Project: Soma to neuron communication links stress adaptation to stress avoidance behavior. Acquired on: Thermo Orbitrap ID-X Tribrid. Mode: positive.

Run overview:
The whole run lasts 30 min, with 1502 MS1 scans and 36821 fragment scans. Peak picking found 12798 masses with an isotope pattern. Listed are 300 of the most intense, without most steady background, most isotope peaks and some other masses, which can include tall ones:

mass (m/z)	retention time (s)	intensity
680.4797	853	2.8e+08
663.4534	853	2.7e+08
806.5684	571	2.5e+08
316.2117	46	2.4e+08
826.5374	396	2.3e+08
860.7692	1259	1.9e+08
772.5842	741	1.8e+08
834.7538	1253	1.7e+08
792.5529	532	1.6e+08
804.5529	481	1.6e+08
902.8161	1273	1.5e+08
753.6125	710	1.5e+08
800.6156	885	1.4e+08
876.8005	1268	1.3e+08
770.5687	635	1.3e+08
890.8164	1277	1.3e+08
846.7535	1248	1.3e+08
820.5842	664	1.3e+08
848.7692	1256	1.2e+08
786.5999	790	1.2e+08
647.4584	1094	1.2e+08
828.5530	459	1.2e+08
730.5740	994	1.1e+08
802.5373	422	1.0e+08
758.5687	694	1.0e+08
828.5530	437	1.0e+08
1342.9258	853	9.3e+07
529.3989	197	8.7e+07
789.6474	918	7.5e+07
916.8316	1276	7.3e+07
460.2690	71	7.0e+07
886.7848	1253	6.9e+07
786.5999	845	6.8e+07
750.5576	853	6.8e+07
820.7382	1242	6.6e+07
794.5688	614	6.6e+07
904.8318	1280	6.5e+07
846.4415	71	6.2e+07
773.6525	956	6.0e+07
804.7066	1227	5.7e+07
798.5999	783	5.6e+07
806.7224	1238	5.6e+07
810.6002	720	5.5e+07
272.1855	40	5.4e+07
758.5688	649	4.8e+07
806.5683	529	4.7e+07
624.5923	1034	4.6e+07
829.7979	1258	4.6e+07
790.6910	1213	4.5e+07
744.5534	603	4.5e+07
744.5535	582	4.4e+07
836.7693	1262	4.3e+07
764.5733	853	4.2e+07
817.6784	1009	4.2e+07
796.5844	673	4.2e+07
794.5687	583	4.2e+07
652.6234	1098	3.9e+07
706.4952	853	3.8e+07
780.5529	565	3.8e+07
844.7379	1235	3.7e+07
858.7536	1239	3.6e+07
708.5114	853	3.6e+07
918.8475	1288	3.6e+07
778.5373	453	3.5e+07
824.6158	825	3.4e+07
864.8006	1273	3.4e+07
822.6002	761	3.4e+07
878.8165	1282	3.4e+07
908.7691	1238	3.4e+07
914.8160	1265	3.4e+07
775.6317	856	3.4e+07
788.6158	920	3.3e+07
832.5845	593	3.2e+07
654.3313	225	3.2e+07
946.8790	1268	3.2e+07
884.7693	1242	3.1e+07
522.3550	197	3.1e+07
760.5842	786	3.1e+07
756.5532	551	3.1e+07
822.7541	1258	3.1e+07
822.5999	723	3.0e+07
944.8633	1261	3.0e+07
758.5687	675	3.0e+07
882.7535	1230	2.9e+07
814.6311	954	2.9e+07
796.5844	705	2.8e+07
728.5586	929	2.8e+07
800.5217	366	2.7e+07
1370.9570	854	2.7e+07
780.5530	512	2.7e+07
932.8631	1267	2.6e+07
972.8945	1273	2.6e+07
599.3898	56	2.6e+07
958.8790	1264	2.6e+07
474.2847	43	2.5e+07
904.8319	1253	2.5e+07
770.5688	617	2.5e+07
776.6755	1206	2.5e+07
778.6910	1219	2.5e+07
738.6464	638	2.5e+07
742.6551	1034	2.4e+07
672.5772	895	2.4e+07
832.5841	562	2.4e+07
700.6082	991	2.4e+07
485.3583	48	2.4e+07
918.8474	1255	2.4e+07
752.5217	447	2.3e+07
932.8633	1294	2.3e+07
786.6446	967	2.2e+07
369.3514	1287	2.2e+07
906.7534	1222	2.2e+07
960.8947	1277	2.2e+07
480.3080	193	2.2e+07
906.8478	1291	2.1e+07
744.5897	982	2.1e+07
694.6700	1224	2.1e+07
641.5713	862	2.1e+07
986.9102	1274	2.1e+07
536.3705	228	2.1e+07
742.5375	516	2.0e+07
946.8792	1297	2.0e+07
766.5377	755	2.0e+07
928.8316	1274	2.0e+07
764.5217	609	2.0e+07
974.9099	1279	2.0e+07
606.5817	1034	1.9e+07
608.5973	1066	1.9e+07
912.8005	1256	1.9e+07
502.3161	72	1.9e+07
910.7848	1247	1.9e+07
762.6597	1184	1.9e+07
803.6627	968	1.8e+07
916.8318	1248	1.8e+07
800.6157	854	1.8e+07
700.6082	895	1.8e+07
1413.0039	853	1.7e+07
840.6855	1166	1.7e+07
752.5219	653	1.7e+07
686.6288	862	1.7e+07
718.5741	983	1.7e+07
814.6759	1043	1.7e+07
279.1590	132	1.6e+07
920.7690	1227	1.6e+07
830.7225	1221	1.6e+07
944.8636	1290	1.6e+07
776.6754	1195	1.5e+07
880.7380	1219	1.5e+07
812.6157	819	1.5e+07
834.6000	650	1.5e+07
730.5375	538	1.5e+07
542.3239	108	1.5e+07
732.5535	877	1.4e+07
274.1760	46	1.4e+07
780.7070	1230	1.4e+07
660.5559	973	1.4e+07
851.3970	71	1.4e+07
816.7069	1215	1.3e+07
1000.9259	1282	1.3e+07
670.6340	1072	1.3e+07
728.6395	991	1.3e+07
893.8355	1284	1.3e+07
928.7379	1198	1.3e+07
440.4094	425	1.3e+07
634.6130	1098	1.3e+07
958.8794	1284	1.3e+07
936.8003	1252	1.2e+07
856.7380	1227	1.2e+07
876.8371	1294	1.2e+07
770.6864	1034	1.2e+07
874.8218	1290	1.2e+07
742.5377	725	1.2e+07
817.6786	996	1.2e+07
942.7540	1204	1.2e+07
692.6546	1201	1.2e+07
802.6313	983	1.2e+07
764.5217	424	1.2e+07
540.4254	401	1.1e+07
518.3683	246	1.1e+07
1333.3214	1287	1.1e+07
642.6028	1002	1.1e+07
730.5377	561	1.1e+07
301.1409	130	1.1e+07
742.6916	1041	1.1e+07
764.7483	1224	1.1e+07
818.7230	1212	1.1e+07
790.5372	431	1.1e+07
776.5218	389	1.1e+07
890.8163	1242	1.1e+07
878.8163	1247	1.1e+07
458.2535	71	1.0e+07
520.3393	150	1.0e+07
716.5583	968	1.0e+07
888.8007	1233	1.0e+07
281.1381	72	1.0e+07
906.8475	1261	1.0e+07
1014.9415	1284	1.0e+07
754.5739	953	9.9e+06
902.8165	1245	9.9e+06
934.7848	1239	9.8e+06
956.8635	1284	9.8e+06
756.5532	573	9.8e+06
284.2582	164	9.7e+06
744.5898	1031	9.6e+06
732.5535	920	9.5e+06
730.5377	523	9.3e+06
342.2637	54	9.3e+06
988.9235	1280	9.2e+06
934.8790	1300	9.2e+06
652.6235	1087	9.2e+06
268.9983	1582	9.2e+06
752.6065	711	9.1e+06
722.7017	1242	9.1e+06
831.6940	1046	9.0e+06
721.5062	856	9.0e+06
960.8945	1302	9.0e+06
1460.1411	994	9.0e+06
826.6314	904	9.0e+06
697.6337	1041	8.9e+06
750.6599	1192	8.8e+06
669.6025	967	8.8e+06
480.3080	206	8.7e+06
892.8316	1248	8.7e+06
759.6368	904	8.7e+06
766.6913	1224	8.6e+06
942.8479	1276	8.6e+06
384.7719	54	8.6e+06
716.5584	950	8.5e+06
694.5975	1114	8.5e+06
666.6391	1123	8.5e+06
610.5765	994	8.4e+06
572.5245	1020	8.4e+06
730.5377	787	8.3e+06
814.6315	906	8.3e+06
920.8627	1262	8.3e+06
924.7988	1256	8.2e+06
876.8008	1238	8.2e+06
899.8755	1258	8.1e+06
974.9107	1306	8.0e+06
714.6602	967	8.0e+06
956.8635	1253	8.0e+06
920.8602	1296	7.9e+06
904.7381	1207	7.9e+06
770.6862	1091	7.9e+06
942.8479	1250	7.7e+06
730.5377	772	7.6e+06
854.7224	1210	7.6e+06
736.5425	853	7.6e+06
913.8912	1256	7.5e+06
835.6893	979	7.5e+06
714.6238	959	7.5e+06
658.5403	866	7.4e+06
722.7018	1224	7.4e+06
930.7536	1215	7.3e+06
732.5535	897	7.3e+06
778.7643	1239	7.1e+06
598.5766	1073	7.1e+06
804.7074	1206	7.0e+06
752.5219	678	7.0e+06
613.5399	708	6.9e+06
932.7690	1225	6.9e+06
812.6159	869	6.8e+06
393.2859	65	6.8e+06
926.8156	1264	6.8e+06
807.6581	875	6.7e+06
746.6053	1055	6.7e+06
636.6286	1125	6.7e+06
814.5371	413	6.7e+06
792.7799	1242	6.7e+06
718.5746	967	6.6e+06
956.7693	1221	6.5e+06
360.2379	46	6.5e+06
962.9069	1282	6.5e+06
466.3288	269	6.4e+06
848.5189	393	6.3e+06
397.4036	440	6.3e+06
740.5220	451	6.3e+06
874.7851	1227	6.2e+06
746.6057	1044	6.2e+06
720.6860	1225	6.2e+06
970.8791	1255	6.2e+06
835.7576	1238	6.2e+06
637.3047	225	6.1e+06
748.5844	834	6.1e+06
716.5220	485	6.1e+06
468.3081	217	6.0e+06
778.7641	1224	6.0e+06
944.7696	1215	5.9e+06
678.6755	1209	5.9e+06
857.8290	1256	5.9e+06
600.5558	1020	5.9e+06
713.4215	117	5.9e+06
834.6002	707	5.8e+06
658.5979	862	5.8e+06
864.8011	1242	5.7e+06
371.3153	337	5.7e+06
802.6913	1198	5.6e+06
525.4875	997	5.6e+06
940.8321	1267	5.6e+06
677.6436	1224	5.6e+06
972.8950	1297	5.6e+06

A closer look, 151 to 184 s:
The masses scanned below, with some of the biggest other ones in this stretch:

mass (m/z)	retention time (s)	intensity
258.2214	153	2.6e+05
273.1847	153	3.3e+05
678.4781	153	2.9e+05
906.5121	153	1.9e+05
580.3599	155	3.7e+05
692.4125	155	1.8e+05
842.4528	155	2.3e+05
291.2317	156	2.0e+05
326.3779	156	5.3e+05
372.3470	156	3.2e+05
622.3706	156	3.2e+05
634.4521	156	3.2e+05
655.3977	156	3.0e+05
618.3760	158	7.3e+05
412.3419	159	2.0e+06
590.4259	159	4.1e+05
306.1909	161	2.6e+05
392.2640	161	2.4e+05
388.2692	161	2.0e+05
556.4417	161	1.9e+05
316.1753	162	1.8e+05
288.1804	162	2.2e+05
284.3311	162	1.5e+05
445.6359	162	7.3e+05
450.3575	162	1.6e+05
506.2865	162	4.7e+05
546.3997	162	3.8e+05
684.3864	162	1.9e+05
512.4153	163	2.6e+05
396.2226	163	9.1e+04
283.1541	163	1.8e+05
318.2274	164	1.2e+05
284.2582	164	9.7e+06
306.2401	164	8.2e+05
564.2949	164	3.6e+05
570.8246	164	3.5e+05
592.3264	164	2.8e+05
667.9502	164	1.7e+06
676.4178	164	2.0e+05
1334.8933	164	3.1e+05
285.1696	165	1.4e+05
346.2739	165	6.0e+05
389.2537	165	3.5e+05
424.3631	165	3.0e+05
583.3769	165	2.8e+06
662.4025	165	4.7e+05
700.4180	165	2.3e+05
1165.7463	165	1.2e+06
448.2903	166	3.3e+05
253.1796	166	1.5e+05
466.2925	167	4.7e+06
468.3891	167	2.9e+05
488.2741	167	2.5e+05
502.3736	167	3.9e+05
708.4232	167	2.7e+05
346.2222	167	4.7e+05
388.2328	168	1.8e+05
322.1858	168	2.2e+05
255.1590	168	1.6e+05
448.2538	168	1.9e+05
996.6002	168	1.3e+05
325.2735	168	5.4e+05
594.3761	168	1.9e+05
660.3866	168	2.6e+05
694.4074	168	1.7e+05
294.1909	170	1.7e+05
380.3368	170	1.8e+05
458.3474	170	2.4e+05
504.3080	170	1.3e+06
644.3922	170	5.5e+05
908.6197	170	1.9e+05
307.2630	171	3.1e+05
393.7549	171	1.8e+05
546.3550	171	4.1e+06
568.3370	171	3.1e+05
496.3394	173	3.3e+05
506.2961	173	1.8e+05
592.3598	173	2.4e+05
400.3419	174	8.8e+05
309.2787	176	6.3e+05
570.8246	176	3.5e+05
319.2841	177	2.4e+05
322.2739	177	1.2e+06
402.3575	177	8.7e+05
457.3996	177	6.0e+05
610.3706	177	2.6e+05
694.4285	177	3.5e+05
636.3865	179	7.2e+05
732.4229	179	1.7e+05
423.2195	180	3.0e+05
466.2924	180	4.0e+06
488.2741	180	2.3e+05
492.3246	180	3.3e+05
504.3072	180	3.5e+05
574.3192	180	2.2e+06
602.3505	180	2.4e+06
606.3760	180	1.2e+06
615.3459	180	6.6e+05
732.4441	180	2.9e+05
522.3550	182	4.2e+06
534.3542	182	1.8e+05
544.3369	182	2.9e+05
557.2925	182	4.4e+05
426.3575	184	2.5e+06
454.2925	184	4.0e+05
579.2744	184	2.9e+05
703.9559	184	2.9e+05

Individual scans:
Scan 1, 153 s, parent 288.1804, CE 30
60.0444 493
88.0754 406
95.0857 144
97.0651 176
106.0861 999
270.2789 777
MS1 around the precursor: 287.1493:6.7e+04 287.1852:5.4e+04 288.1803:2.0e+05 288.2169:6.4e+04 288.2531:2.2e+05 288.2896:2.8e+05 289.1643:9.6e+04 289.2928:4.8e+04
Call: Ion formula probably C14H26NO5+. The spectrum may be mixed.
Assigned peaks: m/z 106.0861 C4H12NO2+ (C10H14O3 lost) | m/z 97.0651 C6H9O+ (C8H17NO4 lost) | m/z 95.0857 C7H11+ (C7H15NO5 lost) | m/z 88.0754 C4H10NO+ | m/z 60.0444 C2H6NO+

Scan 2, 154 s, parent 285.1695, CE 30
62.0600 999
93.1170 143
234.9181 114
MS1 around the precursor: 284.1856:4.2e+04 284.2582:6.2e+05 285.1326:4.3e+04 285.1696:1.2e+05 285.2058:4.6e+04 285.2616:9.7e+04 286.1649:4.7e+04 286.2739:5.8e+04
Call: Ion formula probably C15H25O5+. Another ion of the same compound would help confirm this. Some main peaks are unassigned, so the spectrum may be mixed. The spectrum may be mixed.

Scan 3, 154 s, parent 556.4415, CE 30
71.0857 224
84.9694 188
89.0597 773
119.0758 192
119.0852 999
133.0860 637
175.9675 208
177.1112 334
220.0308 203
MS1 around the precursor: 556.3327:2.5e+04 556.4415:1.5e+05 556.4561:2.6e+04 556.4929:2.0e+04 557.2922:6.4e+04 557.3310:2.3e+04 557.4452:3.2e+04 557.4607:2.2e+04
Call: [M+NH4]+ of C28H58O9; probably Octaethylene glycol monododecyl ether, CCCCCCCCCCCCOCCOCCOCCOCCOCCOCCOCCOCCO or a near isomer.
Assigned peaks: m/z 177.1112 C8H17O4+ | m/z 133.0860 C6H13O3+ | m/z 119.0852 C9H11+ | m/z 89.0597 C4H9O2+ | m/z 71.0857 C5H11+

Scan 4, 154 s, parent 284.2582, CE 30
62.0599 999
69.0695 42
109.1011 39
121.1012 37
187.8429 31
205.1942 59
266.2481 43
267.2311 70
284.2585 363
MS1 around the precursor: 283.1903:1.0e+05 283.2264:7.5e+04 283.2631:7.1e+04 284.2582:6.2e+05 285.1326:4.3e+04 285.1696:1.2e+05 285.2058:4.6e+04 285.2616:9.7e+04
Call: Level 3: NAE 15:1 | C17H33NO2 | [M+H]+.
Assigned peaks: m/z 284.2585 C17H34NO2+ precursor | m/z 267.2311 C17H31O2+ (NH3 lost) | m/z 266.2481 C17H32NO+ (H2O lost) | m/z 205.1942 C15H25+ | m/z 69.0695 C5H9+ | m/z 62.0599 C2H8NO+

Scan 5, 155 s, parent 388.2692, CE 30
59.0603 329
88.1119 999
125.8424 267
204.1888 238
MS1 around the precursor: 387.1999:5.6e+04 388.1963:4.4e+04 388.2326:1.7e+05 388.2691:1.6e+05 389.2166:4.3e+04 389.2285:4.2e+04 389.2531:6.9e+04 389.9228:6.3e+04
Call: Ion formula probably C20H38NO6+. This scan alone may not settle the call. The spectrum may be mixed.
Assigned peaks: m/z 88.1119 C5H14N+

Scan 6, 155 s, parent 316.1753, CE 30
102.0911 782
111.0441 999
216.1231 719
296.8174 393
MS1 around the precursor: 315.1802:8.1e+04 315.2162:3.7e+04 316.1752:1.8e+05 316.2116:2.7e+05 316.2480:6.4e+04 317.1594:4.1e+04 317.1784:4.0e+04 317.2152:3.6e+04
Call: Ion formula probably C15H26NO6+. The spectrum may be mixed.
Assigned peaks: m/z 216.1231 C10H18NO4+ (C5H8O2 lost) | m/z 111.0441 C6H7O2+ | m/z 102.0911 C5H12NO+

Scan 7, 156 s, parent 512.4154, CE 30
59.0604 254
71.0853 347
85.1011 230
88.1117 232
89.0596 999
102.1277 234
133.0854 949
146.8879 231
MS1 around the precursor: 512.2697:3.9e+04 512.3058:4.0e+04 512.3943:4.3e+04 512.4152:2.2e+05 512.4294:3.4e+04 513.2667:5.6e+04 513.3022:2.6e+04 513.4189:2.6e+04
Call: Composition C26H58NO8+; not identified further.
Assigned peaks: m/z 133.0854 C6H13O3+ | m/z 89.0596 C4H9O2+ | m/z 85.1011 C6H13+ | m/z 71.0853 C5H11+

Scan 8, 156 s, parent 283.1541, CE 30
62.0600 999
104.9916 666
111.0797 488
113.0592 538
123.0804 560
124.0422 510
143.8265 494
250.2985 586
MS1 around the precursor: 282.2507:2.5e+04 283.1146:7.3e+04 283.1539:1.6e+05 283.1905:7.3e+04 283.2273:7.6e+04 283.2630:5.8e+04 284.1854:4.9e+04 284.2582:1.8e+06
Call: Ion formula probably C15H23O5+. This scan alone may not settle the call. Some main peaks are unassigned, so the spectrum may be mixed. The spectrum may be mixed.

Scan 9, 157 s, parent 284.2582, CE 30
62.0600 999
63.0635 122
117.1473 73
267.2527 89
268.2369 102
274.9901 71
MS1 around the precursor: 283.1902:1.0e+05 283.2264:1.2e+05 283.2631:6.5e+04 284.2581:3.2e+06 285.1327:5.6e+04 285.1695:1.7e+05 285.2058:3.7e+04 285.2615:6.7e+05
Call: [M+H]+ of NAE 15:1, C17H33NO2 (rule-based lipid annotation).
Assigned peaks: m/z 62.0600 C2H8NO+

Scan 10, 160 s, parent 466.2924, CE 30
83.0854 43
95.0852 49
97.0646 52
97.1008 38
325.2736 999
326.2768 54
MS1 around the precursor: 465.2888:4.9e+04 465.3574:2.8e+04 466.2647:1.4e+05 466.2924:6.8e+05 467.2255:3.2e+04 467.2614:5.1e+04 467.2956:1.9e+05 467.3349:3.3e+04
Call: lysophosphatidylethanolamine; LPE 17:1; C22H44NO7P; [M+H]+.
Assigned peaks: m/z 325.2736 C20H37O3+ (C2H8NO4P lost) | m/z 97.0646 C6H9O+ | m/z 95.0852 C7H11+ | m/z 83.0854 C6H11+

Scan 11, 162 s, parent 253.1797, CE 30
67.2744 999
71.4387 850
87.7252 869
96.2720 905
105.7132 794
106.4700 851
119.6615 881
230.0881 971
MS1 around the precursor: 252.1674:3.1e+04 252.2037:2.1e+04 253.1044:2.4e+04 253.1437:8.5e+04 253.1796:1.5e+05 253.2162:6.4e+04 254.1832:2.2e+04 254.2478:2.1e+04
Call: Composition C15H25O3+; not identified further. This scan alone may not settle the call. Some main peaks are unassigned, so the spectrum may be mixed. The spectrum may be mixed.

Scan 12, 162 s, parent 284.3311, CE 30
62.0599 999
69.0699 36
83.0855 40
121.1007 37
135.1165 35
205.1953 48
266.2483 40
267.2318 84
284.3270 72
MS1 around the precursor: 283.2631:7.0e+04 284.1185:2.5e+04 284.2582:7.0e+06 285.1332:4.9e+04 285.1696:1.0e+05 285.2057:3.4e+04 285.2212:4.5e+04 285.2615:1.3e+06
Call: Ion formula probably C19H42N+. The call may need more than this one scan. Some main peaks are unassigned, so the spectrum may be mixed. The spectrum may be mixed.

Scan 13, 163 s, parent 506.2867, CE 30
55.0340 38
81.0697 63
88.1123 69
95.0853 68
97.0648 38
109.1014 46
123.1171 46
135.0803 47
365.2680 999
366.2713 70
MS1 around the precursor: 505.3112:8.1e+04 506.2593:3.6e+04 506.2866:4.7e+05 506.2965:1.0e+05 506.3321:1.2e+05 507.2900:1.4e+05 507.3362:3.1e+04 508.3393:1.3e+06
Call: Ion formula probably C24H45NO8P+.
Assigned peaks: m/z 365.2680 C22H37O4+ (C2H8NO4P lost) | m/z 135.0803 C9H11O+ | m/z 123.1171 C9H15+ | m/z 109.1014 C8H13+ | m/z 95.0853 C7H11+ | m/z 88.1123 C5H14N+ | m/z 81.0697 C6H9+

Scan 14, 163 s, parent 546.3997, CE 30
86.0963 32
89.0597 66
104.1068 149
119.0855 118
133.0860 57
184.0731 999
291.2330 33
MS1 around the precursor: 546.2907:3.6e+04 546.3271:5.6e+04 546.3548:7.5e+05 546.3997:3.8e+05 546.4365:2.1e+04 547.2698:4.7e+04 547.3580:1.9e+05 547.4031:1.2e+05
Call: Fragments with one fitting formula: 133.0860 C6H13O3+, 119.0855 C9H11+, 104.1068 C5H14NO+, 89.0597 C4H9O2+. No confident formula. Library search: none. The spectrum may be mixed.

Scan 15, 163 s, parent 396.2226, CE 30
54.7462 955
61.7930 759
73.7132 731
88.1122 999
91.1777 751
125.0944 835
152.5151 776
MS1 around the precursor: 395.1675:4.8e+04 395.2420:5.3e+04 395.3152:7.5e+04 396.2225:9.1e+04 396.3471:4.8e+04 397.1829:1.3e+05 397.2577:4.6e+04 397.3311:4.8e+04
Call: Ion formula probably C17H34NO9+. Another ion of the same compound would help confirm this. Some main peaks are unassigned, so the spectrum may be mixed. The spectrum may be mixed.

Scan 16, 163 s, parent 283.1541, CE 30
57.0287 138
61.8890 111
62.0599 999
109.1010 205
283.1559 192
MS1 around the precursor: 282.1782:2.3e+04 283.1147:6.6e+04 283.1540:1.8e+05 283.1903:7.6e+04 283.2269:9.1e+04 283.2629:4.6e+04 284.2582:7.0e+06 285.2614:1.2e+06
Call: Ion formula probably C15H23O5+. This scan alone may not settle the call. Some main peaks are unassigned, so the spectrum may be mixed. The spectrum may be mixed.

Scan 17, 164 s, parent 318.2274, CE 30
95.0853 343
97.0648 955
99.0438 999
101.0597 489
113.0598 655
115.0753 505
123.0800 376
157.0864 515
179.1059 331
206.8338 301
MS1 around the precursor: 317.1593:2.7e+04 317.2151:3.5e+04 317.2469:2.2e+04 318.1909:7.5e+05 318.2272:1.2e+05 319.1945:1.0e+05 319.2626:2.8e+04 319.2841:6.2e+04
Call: Ion formula probably C16H32NO5+. The spectrum may be mixed.
Assigned peaks: m/z 157.0864 C8H13O3+ (C8H19NO2 lost) | m/z 123.0800 C8H11O+ | m/z 115.0753 C6H11O2+ | m/z 113.0598 C6H9O2+ | m/z 101.0597 C5H9O2+ | m/z 99.0438 C5H7O2+ | m/z 97.0648 C6H9O+ | m/z 95.0853 C7H11+

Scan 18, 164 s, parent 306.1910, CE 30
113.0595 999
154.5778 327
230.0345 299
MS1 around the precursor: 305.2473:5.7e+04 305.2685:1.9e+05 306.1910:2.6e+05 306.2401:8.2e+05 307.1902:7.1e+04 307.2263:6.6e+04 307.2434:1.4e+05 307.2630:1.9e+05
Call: Ion formula probably C14H28NO6+. This scan alone may not settle the call. The spectrum may be mixed.
Assigned peaks: m/z 113.0595 C6H9O2+ (C8H19NO4 lost)

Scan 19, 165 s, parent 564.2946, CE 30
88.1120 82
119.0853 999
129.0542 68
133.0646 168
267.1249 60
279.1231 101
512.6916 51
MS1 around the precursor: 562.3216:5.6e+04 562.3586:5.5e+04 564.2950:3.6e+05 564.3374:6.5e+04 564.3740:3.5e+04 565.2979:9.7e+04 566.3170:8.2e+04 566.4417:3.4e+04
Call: Ion formula probably C33H42NO7+.
Assigned peaks: m/z 279.1231 C15H19O5+ | m/z 133.0646 C9H9O+ | m/z 129.0542 C6H9O3+ | m/z 119.0853 C9H11+

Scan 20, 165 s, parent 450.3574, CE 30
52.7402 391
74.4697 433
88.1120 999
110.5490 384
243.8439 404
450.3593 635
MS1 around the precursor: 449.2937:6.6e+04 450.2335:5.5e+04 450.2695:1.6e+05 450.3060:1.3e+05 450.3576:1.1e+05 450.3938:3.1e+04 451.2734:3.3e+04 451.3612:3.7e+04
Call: Composition C27H48NO4+; not identified further. This scan alone may not settle the call. The spectrum may be mixed.

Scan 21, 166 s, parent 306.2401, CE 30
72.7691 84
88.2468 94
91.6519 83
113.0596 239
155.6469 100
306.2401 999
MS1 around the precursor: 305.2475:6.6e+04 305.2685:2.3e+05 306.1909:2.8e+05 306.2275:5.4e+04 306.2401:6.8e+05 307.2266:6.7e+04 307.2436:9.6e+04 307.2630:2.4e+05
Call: Elutes with scan 4, and the two masses fit one molecule, C17H33NO2, as [M+H]+ there and [M+Na]+ here. The ion is then C17H33NNaO2+.

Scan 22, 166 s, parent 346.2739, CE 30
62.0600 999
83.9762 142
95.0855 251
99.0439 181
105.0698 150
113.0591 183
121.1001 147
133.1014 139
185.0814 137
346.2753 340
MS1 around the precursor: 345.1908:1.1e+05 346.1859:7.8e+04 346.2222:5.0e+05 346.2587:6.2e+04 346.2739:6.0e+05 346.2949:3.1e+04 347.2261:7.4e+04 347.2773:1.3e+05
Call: Likely the lipid NAE 20:5 (C22H35NO2, [M+H]+). The spectrum may be mixed.
Assigned peaks: m/z 346.2753 C22H36NO2+ precursor | m/z 133.1014 C10H13+ | m/z 121.1001 C9H13+ | m/z 113.0591 C6H9O2+ | m/z 105.0698 C8H9+ | m/z 99.0439 C5H7O2+ | m/z 95.0855 C7H11+ | m/z 62.0600 C2H8NO+

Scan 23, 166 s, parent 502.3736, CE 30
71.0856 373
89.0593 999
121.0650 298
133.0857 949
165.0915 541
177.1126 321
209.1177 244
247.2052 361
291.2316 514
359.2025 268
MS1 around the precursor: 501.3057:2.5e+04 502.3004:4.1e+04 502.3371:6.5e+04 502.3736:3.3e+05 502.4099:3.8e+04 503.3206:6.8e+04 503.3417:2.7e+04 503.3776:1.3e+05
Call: Composition C27H52NO7+; not identified further. Class: Benzene and substituted derivatives.
Assigned peaks: m/z 247.2052 C17H27O+ | m/z 209.1177 C12H17O3+ | m/z 165.0915 C10H13O2+ | m/z 121.0650 C8H9O+ | m/z 71.0856 C5H11+

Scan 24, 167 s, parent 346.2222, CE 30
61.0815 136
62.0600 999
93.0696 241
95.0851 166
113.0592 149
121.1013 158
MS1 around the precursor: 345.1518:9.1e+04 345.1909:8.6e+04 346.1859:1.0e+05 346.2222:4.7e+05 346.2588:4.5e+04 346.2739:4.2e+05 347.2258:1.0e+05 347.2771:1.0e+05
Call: Likely formula C17H31NO6 ([M+H]+, ion C17H32NO6+). The spectrum may be mixed.
Structure candidates for C17H31NO6 [M+H]+, most likely first: CC(CCCCC=CC(=O)NCCO)OC1OC(C)C(O)CC1O (in silico) (0.15) | other (0.85)
Assigned peaks: m/z 121.1013 C9H13+ | m/z 113.0592 C6H9O2+ | m/z 95.0851 C7H11+ | m/z 93.0696 C7H9+ | m/z 62.0600 C2H8NO+

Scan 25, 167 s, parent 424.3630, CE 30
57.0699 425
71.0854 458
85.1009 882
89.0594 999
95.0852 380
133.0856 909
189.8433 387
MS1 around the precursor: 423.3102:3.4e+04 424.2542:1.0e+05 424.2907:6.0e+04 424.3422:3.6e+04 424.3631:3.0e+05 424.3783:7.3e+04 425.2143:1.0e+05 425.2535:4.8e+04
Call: [M+NH4]+ of C22H46O6; probably Laureth-5, CCCCCCCCCCCCOCCOCCOCCOCCOCCO or a near isomer. The spectrum may be mixed.
Assigned peaks: m/z 95.0852 C7H11+ | m/z 85.1009 C6H13+ | m/z 71.0854 C5H11+ | m/z 57.0699 C4H9+

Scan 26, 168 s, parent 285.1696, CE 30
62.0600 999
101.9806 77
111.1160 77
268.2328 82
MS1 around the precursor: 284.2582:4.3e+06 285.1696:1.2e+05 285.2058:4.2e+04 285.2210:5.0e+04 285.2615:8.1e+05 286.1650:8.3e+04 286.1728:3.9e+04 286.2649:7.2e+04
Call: Ion formula probably C15H25O5+. This scan alone may not settle the call. Some main peaks are unassigned, so the spectrum may be mixed. The spectrum may be mixed.

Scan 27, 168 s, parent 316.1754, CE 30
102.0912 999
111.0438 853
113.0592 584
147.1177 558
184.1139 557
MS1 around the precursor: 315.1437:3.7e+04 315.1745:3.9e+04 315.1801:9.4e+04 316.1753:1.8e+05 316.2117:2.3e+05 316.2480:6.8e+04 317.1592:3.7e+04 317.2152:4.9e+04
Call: Ion formula probably C15H26NO6+. This scan alone may not settle the call. The spectrum may be mixed.
Assigned peaks: m/z 113.0592 C6H9O2+ | m/z 111.0438 C6H7O2+ | m/z 102.0912 C5H12NO+

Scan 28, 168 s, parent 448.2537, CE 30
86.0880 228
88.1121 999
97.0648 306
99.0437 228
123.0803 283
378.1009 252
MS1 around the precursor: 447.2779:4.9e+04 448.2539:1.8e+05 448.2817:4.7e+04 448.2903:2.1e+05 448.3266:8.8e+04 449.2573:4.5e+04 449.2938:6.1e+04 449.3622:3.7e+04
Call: Ranked ion formulas (unconfirmed): C21H38NO9+, score 0.79. Assuming C21H38NO9+: assigned ions: 123.0803 C8H11O+, 99.0437 C5H7O2+, 97.0648 C6H9O+. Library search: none. The spectrum may be mixed.

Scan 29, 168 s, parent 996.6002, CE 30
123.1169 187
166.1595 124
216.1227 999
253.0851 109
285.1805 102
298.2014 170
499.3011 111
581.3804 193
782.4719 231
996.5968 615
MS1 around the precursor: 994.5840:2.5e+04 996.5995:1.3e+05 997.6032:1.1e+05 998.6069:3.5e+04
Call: Fragments with one fitting formula: 123.1169 C9H15+. No confident formula. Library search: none.

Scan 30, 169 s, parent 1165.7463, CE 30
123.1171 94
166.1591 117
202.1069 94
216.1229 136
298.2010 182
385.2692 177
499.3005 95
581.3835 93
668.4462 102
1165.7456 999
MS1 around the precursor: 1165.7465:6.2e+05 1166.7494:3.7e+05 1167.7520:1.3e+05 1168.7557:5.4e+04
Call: Fragments with one fitting formula: 166.1591 C11H20N+, 123.1171 C9H15+. No confident formula. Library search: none.

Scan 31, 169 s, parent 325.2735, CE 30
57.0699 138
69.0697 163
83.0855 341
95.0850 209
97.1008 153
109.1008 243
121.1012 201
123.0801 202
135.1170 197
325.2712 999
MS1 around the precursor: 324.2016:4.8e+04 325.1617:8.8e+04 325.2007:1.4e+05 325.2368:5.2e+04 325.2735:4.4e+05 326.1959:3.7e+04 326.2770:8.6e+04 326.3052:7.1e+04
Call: Comes out with scan 10, whose fragments include this mass, so it may be a piece broken off in the ion source. Without that clue: Composition C20H37O3+; not identified further.
Assigned peaks: m/z 325.2712 C20H37O3+ precursor | m/z 135.1170 C10H15+ (C10H22O3 lost) | m/z 123.0801 C8H11O+ | m/z 121.1012 C9H13+ | m/z 109.1008 C8H13+ | m/z 97.1008 C7H13+ | m/z 95.0850 C7H11+ | m/z 83.0855 C6H11+ | m/z 69.0697 C5H9+ | m/z 57.0699 C4H9+

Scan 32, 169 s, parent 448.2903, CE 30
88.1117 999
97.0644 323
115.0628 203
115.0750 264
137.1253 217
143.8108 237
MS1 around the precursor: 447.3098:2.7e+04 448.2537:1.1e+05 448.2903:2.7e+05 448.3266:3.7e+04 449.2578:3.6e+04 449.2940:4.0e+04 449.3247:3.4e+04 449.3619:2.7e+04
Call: Ranked ion formulas (unconfirmed): C22H42NO8+, score 0.67. Assuming C22H42NO8+: peaks explained: 115.0750 C6H11O2+, 97.0644 C6H9O+. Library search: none.

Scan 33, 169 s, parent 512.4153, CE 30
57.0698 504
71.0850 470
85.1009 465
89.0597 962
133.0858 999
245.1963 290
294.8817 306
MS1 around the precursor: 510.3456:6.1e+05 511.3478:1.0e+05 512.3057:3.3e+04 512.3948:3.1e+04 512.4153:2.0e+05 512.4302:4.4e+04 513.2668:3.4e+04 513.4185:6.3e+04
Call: [M+NH4]+ of C26H54O8; a weak lead is Dodecylheptaglycol, CCCCCCCCCCCCOCCOCCOCCOCCOCCOCCOCCO or something close to it.
Assigned peaks: m/z 133.0858 C6H13O3+ | m/z 89.0597 C4H9O2+ | m/z 85.1009 C6H13+ | m/z 71.0850 C5H11+ | m/z 57.0698 C4H9+

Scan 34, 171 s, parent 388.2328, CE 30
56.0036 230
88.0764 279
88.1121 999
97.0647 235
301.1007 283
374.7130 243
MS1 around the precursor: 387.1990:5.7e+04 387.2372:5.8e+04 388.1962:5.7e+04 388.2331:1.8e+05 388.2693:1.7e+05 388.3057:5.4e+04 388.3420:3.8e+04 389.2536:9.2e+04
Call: Ion formula probably C19H34NO7+. Another ion of the same compound would help confirm this. The spectrum may be mixed.
Assigned peaks: m/z 97.0647 C6H9O+ | m/z 88.1121 C5H14N+ | m/z 88.0764 C4H10NO+

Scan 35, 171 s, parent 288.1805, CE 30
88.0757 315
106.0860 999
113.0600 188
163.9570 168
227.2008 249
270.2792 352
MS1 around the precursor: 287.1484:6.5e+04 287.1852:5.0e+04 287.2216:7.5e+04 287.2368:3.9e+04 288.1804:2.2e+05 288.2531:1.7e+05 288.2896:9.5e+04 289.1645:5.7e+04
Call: Ion formula probably C14H26NO5+. This scan alone may not settle the call. The spectrum may be mixed.
Assigned peaks: m/z 113.0600 C6H9O2+ (C8H17NO3 lost) | m/z 106.0860 C4H12NO2+ (C10H14O3 lost) | m/z 88.0757 C4H10NO+

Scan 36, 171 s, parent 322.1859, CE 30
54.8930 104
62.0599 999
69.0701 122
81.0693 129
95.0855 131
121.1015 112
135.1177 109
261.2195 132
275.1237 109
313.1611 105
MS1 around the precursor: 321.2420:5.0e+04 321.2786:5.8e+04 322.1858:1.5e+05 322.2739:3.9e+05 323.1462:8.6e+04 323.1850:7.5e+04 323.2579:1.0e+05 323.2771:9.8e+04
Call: Ion formula probably C14H28NO7+. Another ion of the same compound would help confirm this. The spectrum may be mixed.
Assigned peaks: m/z 121.1015 C9H13+ | m/z 95.0855 C7H11+ | m/z 81.0693 C6H9+ | m/z 69.0701 C5H9+ | m/z 62.0599 C2H8NO+

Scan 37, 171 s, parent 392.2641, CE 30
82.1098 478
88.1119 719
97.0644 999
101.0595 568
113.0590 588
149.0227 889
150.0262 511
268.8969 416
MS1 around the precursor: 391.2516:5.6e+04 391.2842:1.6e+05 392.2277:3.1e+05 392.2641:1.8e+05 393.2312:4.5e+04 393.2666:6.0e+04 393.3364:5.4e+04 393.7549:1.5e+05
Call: Ion formula probably C19H38NO7+. The spectrum may be mixed.
Assigned peaks: m/z 149.0227 C8H5O3+ | m/z 113.0590 C6H9O2+ | m/z 101.0595 C5H9O2+ | m/z 97.0644 C6H9O+ | m/z 88.1119 C5H14N+

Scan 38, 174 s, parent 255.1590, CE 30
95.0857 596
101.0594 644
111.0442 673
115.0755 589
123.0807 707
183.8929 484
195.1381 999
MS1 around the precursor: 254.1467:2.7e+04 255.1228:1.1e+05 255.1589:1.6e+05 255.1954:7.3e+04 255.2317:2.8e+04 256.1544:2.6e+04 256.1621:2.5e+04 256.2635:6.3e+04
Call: Ion formula probably C14H23O4+. The spectrum may be mixed.
Assigned peaks: m/z 195.1381 C12H19O2+ (C2H4O2 lost) | m/z 123.0807 C8H11O+ (C6H12O3 lost) | m/z 115.0755 C6H11O2+ (C8H12O2 lost) | m/z 111.0442 C6H7O2+ (C8H16O2 lost) | m/z 101.0594 C5H9O2+ (C9H14O2 lost) | m/z 95.0857 C7H11+ (C7H12O4 lost)

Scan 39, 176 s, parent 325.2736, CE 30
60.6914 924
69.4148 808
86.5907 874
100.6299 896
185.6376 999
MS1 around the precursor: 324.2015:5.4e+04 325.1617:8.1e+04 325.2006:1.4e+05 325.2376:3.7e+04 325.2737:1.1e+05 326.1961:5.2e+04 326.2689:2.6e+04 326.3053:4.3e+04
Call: This mass peaks at the same time as that of scan 10, whose fragments include this mass, so it may be a piece formed before the scan. Going by this scan only: Ion formula probably C20H37O3+. This scan alone may not settle the call. Some main peaks are unassigned, so the spectrum may be mixed. The spectrum may be mixed.

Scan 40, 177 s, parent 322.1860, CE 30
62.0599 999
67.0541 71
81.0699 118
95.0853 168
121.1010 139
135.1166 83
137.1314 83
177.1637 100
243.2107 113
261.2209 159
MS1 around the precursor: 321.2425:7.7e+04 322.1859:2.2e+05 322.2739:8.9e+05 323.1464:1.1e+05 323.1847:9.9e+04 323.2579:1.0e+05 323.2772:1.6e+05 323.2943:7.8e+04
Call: Ion formula probably C14H28NO7+. The spectrum may be mixed.
Assigned peaks: m/z 177.1637 C13H21+ | m/z 137.1314 C10H17+ (C4H11NO7 lost) | m/z 135.1166 C10H15+ | m/z 121.1010 C9H13+ | m/z 95.0853 C7H11+ | m/z 81.0699 C6H9+ | m/z 67.0541 C5H7+ | m/z 62.0599 C2H8NO+

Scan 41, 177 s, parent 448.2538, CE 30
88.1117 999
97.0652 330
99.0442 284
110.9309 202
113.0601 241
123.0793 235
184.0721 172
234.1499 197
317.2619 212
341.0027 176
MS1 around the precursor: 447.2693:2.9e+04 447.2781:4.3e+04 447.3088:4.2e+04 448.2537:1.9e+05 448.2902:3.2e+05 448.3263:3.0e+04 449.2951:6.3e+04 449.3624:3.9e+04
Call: Fragments with one fitting formula: 99.0442 C5H7O2+, 88.1117 C5H14N+. No confident formula. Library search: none. The spectrum may be mixed.

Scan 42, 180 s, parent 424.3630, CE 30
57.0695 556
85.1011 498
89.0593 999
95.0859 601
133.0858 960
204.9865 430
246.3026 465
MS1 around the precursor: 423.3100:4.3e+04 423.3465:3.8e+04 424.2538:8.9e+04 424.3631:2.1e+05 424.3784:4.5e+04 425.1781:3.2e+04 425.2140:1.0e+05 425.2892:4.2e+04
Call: [M+NH4]+ of C22H46O6; a weak lead is Laureth-5, CCCCCCCCCCCCOCCOCCOCCOCCOCCO or something close to it. The spectrum may be mixed.
Assigned peaks: m/z 95.0859 C7H11+ | m/z 85.1011 C6H13+ | m/z 57.0695 C4H9+

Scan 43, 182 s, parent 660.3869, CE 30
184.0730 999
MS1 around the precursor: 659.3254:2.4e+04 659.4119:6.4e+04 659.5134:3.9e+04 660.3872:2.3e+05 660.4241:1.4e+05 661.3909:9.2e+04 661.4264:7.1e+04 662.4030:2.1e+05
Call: Composition C33H59NO10P+; not identified further.
Assigned peaks: m/z 184.0730 C5H15NO4P+

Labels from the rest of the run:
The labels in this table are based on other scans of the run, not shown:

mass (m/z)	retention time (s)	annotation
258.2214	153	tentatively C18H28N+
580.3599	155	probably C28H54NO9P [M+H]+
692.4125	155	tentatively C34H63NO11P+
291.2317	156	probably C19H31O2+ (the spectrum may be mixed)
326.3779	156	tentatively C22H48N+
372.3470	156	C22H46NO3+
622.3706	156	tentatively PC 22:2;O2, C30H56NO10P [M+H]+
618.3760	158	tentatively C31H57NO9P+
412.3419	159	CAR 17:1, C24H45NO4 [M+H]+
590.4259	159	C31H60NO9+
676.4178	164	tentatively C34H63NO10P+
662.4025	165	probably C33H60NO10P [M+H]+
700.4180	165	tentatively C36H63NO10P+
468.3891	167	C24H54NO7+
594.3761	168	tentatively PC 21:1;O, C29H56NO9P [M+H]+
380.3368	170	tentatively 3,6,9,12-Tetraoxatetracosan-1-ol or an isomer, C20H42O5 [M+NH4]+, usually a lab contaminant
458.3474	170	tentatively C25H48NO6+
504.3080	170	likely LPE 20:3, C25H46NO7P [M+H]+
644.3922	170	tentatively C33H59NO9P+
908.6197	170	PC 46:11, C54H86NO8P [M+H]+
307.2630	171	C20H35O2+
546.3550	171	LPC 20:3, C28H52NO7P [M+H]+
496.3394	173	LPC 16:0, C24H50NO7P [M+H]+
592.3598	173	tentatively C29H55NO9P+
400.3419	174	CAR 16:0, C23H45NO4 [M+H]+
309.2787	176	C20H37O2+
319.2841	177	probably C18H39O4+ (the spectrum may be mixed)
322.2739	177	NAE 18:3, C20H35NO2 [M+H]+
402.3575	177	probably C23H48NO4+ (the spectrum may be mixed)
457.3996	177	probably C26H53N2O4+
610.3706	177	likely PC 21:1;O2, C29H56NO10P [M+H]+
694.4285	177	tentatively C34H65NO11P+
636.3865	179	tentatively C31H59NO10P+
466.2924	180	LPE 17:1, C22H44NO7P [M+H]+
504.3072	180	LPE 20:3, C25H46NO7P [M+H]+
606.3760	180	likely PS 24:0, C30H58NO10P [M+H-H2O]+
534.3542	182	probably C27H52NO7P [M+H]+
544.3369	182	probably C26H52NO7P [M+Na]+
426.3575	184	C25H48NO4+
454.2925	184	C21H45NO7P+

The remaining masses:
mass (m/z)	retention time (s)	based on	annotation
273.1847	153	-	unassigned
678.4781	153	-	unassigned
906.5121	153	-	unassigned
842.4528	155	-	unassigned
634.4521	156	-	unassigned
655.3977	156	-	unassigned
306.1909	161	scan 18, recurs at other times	tentatively C14H28NO6+ (the spectrum may be mixed) (perhaps background, or a peak's tail)
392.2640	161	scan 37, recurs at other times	tentatively C19H38NO7+ (the spectrum may be mixed) (perhaps background, or a peak's tail)
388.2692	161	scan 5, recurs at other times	tentatively C20H38NO6+ (the spectrum may be mixed) (perhaps background, or a peak's tail)
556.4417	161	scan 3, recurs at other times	likely Octaethylene glycol monododecyl ether or an isomer, C28H58O9 [M+NH4]+, usually a lab contaminant (perhaps background, or a peak's tail)
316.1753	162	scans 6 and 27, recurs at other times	tentatively C15H26NO6+ (the spectrum may be mixed) (perhaps background, or a peak's tail)
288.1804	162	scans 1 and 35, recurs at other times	tentatively C14H26NO5+ (the spectrum may be mixed) (perhaps background, or a peak's tail)
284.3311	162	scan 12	tentatively C19H42N+ (the spectrum may be mixed)
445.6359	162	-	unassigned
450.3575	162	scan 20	probably C27H48NO4+ (the spectrum may be mixed)
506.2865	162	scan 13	tentatively C24H45NO8P+
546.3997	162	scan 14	unassigned
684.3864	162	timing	probably [M+Na]+ of the molecule that gives 662.4025 (C33H60NO10P)
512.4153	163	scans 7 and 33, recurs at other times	tentatively Dodecylheptaglycol or an isomer, C26H54O8 [M+NH4]+, usually a lab contaminant (perhaps background, or a peak's tail)
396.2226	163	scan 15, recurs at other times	tentatively C17H34NO9+ (the spectrum may be mixed) (perhaps background, or a peak's tail)
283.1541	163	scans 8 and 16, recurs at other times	tentatively C15H23O5+ (the spectrum may be mixed) (perhaps background, or a peak's tail)
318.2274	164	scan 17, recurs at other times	tentatively C16H32NO5+ (the spectrum may be mixed) (perhaps background, or a peak's tail)
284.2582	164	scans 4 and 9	NAE 15:1, C17H33NO2 [M+H]+
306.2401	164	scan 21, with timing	probably [M+Na]+ of the molecule that gives 284.2582 (NAE 15:1)
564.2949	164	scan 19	tentatively C33H42NO7+
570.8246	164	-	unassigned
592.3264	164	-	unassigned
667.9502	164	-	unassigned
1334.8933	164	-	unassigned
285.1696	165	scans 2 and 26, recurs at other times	tentatively C15H25O5+ (the spectrum may be mixed) (perhaps background, or a peak's tail)
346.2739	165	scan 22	likely NAE 20:5, C22H35NO2 [M+H]+ (the spectrum may be mixed)
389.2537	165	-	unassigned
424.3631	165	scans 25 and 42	likely Laureth-5 or an isomer, C22H46O6 [M+NH4]+ (the spectrum may be mixed), usually a lab contaminant
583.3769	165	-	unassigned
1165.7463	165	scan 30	unassigned
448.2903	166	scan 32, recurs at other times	unassigned (perhaps background, or a peak's tail)
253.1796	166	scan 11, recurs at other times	probably C15H25O3+ (the spectrum may be mixed) (perhaps background, or a peak's tail)
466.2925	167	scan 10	LPE 17:1, C22H44NO7P [M+H]+
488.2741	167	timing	probably [M+Na]+ of the molecule that gives 466.2925 (LPE 17:1)
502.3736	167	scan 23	C27H52NO7+
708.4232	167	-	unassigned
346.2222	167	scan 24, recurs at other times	probably C17H31NO6 [M+H]+ (the spectrum may be mixed) (perhaps background, or a peak's tail)
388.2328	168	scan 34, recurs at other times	tentatively C19H34NO7+ (the spectrum may be mixed) (perhaps background, or a peak's tail)
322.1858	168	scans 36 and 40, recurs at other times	tentatively C14H28NO7+ (the spectrum may be mixed) (perhaps background, or a peak's tail)
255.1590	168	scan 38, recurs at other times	tentatively C14H23O4+ (the spectrum may be mixed) (perhaps background, or a peak's tail)
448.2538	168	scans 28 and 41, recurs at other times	unassigned (perhaps background, or a peak's tail)
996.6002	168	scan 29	unassigned
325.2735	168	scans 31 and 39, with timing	C20H37O3+, probably an in-source fragment of the molecule that gives 466.2925 (LPE 17:1)
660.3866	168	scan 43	C33H59NO10P+
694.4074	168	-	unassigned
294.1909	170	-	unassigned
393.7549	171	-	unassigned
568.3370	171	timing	probably [M+Na]+ of the molecule that gives 546.3550 (LPC 20:3)
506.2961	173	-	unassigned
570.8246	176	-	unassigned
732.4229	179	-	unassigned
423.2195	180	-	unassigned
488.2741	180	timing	probably [M+Na]+ of the molecule that gives 466.2924 (LPE 17:1)
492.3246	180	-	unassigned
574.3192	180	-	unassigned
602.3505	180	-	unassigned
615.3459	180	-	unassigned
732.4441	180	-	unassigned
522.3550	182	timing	probably [M+H]+ of the molecule that gives 544.3369 (C26H52NO7P)
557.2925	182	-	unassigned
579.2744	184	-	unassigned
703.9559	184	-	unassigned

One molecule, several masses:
- At 164 s, 2 masses probably come from one molecule, NAE 15:1 (C17H33NO2): 284.2582 [M+H]+ and 306.2401 [M+Na]+.
- At 165 s, 2 masses probably come from one molecule, C33H60NO10P: 662.4025 [M+H]+ and 684.3864 [M+Na]+.
- At 167 s, 3 masses probably come from one molecule, LPE 17:1 (C22H44NO7P): 466.2925 [M+H]+, 488.2741 [M+Na]+ and 325.2735 fragment.
- At 171 s, 2 masses probably come from one molecule, LPC 20:3 (C28H52NO7P): 546.3550 [M+H]+ and 568.3370 [M+Na]+.
- At 180 s, 2 masses probably come from one molecule, LPE 17:1 (C22H44NO7P): 466.2924 [M+H]+ and 488.2741 [M+Na]+.
- At 182 s, 2 masses probably come from one molecule, C26H52NO7P: 544.3369 [M+Na]+ and 522.3550 [M+H]+.